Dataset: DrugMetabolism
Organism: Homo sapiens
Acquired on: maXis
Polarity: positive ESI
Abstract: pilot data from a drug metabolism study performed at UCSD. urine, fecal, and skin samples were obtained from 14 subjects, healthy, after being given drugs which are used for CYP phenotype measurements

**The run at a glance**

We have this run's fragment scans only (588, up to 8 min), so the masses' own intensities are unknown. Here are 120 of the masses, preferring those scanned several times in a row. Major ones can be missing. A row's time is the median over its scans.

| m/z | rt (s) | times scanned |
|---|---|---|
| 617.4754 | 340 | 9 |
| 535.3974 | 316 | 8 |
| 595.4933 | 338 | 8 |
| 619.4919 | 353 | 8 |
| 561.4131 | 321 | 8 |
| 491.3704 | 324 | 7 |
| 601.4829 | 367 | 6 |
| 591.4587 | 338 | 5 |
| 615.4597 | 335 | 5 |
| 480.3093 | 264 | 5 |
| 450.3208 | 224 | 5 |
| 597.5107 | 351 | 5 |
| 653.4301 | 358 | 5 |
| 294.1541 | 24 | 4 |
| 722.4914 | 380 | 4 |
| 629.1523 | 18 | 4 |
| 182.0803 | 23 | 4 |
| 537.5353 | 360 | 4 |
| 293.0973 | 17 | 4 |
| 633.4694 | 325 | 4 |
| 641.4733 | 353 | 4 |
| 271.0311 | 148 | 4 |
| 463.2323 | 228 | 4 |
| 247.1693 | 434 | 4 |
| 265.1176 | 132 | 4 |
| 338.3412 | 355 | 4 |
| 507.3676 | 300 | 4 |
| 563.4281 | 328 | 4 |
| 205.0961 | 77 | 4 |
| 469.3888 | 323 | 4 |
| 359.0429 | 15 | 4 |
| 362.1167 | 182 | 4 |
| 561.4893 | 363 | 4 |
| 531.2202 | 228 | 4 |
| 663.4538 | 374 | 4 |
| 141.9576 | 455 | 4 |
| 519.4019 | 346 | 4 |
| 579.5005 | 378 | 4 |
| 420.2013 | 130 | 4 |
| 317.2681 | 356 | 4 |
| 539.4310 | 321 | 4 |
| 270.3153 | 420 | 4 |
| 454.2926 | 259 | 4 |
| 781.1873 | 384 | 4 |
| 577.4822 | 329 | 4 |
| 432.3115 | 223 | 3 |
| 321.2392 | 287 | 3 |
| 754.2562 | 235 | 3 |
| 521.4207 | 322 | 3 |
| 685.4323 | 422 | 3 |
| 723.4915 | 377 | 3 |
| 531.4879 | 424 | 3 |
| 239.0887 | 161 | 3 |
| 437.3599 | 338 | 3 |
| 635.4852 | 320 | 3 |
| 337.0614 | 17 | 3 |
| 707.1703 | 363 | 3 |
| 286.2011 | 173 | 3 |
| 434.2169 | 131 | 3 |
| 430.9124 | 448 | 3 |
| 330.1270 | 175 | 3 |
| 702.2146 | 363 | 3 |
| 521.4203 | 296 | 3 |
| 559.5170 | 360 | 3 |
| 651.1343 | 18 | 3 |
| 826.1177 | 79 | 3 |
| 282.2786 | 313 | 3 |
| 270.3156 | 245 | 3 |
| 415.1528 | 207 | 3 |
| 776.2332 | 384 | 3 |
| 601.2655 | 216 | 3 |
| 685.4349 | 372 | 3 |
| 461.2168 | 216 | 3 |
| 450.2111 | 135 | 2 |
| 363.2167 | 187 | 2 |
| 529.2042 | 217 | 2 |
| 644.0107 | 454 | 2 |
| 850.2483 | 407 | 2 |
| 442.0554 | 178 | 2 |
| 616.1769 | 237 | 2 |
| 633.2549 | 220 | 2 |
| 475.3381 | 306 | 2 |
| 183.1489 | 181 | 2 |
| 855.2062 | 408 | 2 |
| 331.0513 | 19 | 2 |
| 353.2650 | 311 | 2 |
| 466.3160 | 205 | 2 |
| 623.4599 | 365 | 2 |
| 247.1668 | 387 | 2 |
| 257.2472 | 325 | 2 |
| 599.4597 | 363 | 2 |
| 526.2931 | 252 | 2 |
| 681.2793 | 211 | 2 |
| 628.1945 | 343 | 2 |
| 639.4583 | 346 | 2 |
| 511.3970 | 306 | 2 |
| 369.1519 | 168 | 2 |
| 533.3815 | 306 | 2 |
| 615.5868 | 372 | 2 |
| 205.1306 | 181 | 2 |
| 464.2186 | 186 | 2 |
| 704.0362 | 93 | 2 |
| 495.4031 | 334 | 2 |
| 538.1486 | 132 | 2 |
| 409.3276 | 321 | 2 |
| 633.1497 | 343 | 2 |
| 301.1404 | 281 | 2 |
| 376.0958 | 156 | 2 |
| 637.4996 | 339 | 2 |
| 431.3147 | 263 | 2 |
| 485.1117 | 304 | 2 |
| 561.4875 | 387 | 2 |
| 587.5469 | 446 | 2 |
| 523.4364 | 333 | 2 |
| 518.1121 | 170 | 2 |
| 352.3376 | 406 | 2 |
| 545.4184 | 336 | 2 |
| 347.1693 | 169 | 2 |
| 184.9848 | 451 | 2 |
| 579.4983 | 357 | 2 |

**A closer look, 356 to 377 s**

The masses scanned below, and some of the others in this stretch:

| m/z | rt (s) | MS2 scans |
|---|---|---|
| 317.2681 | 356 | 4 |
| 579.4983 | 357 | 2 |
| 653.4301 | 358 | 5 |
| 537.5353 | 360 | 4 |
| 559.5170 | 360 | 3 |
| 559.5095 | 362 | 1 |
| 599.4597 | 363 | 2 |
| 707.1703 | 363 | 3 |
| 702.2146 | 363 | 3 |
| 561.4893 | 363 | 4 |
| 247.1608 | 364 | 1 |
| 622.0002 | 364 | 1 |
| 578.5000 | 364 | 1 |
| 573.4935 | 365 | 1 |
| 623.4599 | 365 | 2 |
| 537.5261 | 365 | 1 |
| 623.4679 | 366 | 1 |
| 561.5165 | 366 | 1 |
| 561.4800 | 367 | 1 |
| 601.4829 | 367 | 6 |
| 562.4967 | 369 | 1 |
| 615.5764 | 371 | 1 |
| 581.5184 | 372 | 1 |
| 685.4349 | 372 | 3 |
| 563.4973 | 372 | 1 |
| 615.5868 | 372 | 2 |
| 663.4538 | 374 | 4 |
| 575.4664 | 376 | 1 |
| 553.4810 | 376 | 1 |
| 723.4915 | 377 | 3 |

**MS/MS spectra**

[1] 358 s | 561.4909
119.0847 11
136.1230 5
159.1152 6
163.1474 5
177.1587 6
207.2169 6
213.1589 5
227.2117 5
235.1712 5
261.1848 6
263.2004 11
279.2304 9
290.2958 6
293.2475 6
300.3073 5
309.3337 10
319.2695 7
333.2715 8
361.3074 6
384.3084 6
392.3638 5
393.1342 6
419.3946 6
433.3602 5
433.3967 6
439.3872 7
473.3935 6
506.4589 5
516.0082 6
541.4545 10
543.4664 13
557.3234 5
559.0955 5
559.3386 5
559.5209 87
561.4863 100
Best ion formula, uncertain: C36H65O4+. A better scan would help confirm this.

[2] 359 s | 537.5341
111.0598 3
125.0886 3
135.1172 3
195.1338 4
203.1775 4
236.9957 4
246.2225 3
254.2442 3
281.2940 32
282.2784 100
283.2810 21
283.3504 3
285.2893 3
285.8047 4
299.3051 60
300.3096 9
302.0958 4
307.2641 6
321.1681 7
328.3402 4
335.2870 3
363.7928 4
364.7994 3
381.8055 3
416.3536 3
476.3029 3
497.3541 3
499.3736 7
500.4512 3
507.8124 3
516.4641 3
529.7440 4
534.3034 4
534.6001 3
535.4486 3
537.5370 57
Tentatively N-[2-(hexadecanoylamino)ethyl]hexadecanamide, CCCCCCCCCCCCCCCC(=O)NCCNC(=O)CCCCCCCCCCCCCCC or a related isomer (C34H68N2O2, [M+H]+). (p = 0.64). Class: Fatty Acyls.
Annotated peaks:
- 281.2940: C18H37N2+
- 282.2784: C18H36NO+
- 299.3051: C18H39N2O+
- 537.5370: precursor

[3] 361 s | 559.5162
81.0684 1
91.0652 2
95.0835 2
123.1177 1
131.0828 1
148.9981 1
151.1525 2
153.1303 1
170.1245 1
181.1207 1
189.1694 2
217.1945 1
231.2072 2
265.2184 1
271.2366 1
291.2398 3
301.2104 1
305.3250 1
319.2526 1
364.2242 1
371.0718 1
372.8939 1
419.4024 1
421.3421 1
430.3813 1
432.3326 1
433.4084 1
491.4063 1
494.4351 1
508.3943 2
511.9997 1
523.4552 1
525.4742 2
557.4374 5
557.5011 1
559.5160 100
Appears at about the same time as scan 2, and together they fit one molecule, C34H68N2O2, as [M+H]+ there and [M+Na]+ here. The ion is then C34H68N2NaO2+.

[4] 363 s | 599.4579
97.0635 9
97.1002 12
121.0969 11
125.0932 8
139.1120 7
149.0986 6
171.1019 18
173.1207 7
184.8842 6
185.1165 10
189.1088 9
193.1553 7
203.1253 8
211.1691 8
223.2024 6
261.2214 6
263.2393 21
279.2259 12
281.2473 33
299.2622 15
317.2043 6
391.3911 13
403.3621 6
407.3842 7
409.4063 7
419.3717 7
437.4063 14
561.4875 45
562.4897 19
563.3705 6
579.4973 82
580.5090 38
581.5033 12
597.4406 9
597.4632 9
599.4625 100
Best ion formula, uncertain: C36H64NaO5+. This ion alone may not settle the call.

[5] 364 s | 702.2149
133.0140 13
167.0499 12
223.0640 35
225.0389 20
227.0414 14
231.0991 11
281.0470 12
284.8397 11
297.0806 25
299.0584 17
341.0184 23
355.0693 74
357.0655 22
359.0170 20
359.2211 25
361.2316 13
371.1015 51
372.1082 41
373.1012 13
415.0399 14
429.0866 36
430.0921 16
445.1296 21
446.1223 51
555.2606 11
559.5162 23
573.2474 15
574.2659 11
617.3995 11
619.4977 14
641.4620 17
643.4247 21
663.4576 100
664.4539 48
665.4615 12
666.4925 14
Reads as siloxane background ion. A better scan would help confirm this. (p = 0.93)

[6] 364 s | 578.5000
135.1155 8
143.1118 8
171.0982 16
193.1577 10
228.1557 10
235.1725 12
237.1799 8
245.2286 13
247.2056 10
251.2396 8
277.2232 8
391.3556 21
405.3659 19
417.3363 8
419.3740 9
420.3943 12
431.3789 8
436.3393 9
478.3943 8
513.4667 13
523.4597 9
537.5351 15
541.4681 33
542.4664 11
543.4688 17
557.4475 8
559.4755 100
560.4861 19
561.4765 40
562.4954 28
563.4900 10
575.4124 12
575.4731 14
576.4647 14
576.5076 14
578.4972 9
Best ion formula, uncertain: C32H68NO7+. This ion alone may not settle the call.

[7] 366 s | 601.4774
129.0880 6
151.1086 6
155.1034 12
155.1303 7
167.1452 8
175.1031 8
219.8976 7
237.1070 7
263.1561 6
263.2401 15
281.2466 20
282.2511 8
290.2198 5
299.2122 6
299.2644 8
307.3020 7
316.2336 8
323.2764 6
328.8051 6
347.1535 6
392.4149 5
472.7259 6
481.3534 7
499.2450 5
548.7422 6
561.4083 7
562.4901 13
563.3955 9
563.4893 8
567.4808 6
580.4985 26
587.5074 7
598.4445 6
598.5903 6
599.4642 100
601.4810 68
Best ion formula, uncertain: C36H66NaO5+. This ion alone may not settle the call.

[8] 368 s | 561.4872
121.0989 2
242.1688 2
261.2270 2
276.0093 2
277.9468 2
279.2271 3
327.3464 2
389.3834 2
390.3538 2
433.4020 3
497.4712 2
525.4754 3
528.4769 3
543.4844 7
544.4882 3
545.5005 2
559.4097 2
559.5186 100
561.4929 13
Best ion formula, uncertain: C36H65O4+. A better scan would help confirm this. Much of the strong signal is not assigned to this ion.

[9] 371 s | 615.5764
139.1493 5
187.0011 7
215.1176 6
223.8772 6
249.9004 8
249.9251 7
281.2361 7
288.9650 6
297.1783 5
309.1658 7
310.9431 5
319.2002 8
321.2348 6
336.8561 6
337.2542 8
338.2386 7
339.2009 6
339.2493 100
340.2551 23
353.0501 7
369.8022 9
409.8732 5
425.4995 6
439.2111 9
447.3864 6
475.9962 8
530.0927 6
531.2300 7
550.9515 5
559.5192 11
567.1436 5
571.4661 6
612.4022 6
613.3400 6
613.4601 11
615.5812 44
Best ion formula, uncertain: C38H76N2NaO2+. This ion alone may not settle the call. Much of the strong signal is not assigned to this ion.

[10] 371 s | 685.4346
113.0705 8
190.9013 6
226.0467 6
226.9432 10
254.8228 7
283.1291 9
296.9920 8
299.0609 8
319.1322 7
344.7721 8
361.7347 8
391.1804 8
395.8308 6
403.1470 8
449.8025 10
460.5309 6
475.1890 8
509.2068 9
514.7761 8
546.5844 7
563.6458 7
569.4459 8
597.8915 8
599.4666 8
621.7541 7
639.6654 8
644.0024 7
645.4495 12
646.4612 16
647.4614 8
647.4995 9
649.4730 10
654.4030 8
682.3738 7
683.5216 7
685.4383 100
Composition C42H63NaO4P+; not identified further. This ion alone may not settle the call.

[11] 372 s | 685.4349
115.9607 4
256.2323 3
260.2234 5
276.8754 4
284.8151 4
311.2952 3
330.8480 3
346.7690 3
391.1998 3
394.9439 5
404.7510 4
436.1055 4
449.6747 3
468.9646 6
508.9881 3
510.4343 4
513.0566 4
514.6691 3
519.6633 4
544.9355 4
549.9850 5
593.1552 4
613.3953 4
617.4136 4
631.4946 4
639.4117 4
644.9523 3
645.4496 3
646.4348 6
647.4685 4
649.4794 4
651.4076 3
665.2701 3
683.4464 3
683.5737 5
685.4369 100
Composition C42H63NaO4P+; not identified further. This ion alone may not settle the call.

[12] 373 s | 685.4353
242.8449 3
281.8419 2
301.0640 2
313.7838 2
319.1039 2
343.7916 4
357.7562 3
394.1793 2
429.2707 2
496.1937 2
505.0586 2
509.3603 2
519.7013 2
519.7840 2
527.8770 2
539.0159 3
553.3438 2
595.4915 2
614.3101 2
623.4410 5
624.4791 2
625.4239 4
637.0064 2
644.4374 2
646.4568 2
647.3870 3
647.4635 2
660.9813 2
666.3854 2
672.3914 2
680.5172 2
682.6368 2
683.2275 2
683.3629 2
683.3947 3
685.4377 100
Composition C42H63NaO4P+; not identified further. This ion alone may not settle the call.

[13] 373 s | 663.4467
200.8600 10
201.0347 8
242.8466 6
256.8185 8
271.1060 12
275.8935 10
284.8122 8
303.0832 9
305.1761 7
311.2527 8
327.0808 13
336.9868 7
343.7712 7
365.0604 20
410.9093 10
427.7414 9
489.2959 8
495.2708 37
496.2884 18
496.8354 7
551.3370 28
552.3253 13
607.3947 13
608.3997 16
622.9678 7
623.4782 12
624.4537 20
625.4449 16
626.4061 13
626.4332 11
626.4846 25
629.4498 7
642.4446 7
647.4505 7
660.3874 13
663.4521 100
Composition C42H64O4P+; not identified further. A better scan would help confirm this.

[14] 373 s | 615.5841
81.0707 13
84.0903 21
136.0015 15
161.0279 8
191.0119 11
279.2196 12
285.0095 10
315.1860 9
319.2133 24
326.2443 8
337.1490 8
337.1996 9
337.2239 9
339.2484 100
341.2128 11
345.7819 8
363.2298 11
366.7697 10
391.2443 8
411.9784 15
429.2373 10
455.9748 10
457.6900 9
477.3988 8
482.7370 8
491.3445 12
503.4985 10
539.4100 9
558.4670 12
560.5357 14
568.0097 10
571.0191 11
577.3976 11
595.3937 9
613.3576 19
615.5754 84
Best ion formula, uncertain: C38H76N2NaO2+. This ion alone may not settle the call. Much of the strong signal is not assigned to this ion.

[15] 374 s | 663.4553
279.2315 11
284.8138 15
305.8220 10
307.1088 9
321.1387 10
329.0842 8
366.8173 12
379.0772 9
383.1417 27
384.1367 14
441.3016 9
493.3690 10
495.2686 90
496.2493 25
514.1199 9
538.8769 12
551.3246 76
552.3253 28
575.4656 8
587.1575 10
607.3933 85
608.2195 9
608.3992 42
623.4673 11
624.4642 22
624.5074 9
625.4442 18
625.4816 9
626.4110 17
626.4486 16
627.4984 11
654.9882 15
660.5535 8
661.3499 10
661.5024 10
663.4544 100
Tentatively Tris(2,4-di-tert-butylphenyl)phosphate, CC(C)(C)c1ccc(OP(=O)(Oc2ccc(C(C)(C)C)cc2C(C)(C)C)Oc2ccc(C(C)(C)C)cc2C(C)(C)C)c(C(C)(C)C)c1 or a related isomer (C42H63O4P, [M+H]+). (p = 0.58). Class: Organic phosphoric acids and derivatives.
Annotated peaks:
- 383.1417: C22H24O4P+
- 495.2686: C30H40O4P+
- 551.3246: C34H48O4P+
- 607.3933: C38H56O4P+ (C4H8 lost)
- 663.4544: precursor
Ranked candidates for C42H63O4P [M+H]+:
- Tris(2,4-di-tert-butylphenyl)phosphate, CC(C)(C)c1ccc(OP(=O)(Oc2ccc(C(C)(C)C)cc2C(C)(C)C)Oc2ccc(C(C)(C)C)cc2C(C)(C)C)c(C(C)(C)C)c1: 0.45
- tris(2,6-ditert-butylphenyl) phosphate, CC(C)(C)c1cccc(C(C)(C)C)c1OP(=O)(Oc1c(C(C)(C)C)cccc1C(C)(C)C)Oc1c(C(C)(C)C)cccc1C(C)(C)C: 0.07
- other: 0.48

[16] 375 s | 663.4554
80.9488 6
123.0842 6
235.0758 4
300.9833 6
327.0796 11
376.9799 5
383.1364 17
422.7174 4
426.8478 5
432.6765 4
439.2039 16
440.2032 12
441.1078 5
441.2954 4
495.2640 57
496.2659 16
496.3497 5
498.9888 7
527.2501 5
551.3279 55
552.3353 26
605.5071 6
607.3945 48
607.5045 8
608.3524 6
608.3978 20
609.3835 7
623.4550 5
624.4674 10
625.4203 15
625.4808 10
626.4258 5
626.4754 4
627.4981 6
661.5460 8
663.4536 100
Level 3: C42H63O4P | [M+H]+ | Tris(2,4-di-tert-butylphenyl)phosphate or isomer | CC(C)(C)c1ccc(OP(=O)(Oc2ccc(C(C)(C)C)cc2C(C)(C)C)Oc2ccc(C(C)(C)C)cc2C(C)(C)C)c(C(C)(C)C)c1. Class: Organic phosphoric acids and derivatives.
Annotated peaks:
- 383.1364: C22H24O4P+
- 439.2039: C26H32O4P+
- 495.2640: C30H40O4P+
- 551.3279: C34H48O4P+
- 607.3945: C38H56O4P+ (C4H8 lost)
- 663.4536: precursor

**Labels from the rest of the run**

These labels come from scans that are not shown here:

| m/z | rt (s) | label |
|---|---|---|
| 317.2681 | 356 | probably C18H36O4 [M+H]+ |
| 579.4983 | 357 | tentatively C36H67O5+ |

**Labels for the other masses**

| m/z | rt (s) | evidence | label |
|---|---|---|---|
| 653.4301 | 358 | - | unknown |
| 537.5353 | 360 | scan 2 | tentatively N-[2-(hexadecanoylamino)ethyl]hexadecanamide or an isomer, C34H68N2O2 [M+H]+, usually a lab contaminant |
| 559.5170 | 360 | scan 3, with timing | probably [M+Na]+ of the molecule that gives 537.5353 (tentatively N-[2-(hexadecanoylamino)ethyl]hexadecanamide or an isomer), usually a lab contaminant |
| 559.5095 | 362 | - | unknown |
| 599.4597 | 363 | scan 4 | tentatively C36H64NaO5+ |
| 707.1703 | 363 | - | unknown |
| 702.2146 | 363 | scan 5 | probably a siloxane background ion |
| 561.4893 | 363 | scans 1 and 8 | tentatively C36H65O4+ |
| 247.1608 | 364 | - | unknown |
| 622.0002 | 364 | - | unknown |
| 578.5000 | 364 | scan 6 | tentatively C32H68NO7+ |
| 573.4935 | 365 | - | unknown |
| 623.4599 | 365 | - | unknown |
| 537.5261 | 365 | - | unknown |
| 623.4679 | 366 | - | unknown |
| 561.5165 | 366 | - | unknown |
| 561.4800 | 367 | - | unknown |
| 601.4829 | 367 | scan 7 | tentatively C36H66NaO5+ |
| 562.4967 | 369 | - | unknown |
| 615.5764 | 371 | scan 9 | tentatively C38H76N2NaO2+ (the spectrum may be mixed) |
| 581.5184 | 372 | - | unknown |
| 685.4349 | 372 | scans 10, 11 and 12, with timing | probably [M+Na]+ of the molecule that gives 663.4538 (tentatively Tris(2,4-di-tert-butylphenyl)phosphate or an isomer), usually a lab contaminant |
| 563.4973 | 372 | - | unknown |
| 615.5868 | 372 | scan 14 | tentatively C38H76N2NaO2+ (the spectrum may be mixed) |
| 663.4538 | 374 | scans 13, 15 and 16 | tentatively Tris(2,4-di-tert-butylphenyl)phosphate or an isomer, C42H63O4P [M+H]+, usually a lab contaminant |
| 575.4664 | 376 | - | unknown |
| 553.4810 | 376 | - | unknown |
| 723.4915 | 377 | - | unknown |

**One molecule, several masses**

- At 360 s, 2 masses probably come from one molecule, tentatively N-[2-(hexadecanoylamino)ethyl]hexadecanamide or an isomer (C34H68N2O2), usually a lab contaminant: 537.5353 [M+H]+ and 559.5170 [M+Na]+.
- At 374 s, 2 masses probably come from one molecule, tentatively Tris(2,4-di-tert-butylphenyl)phosphate or an isomer (C42H63O4P), usually a lab contaminant: 663.4538 [M+H]+ and 685.4349 [M+Na]+.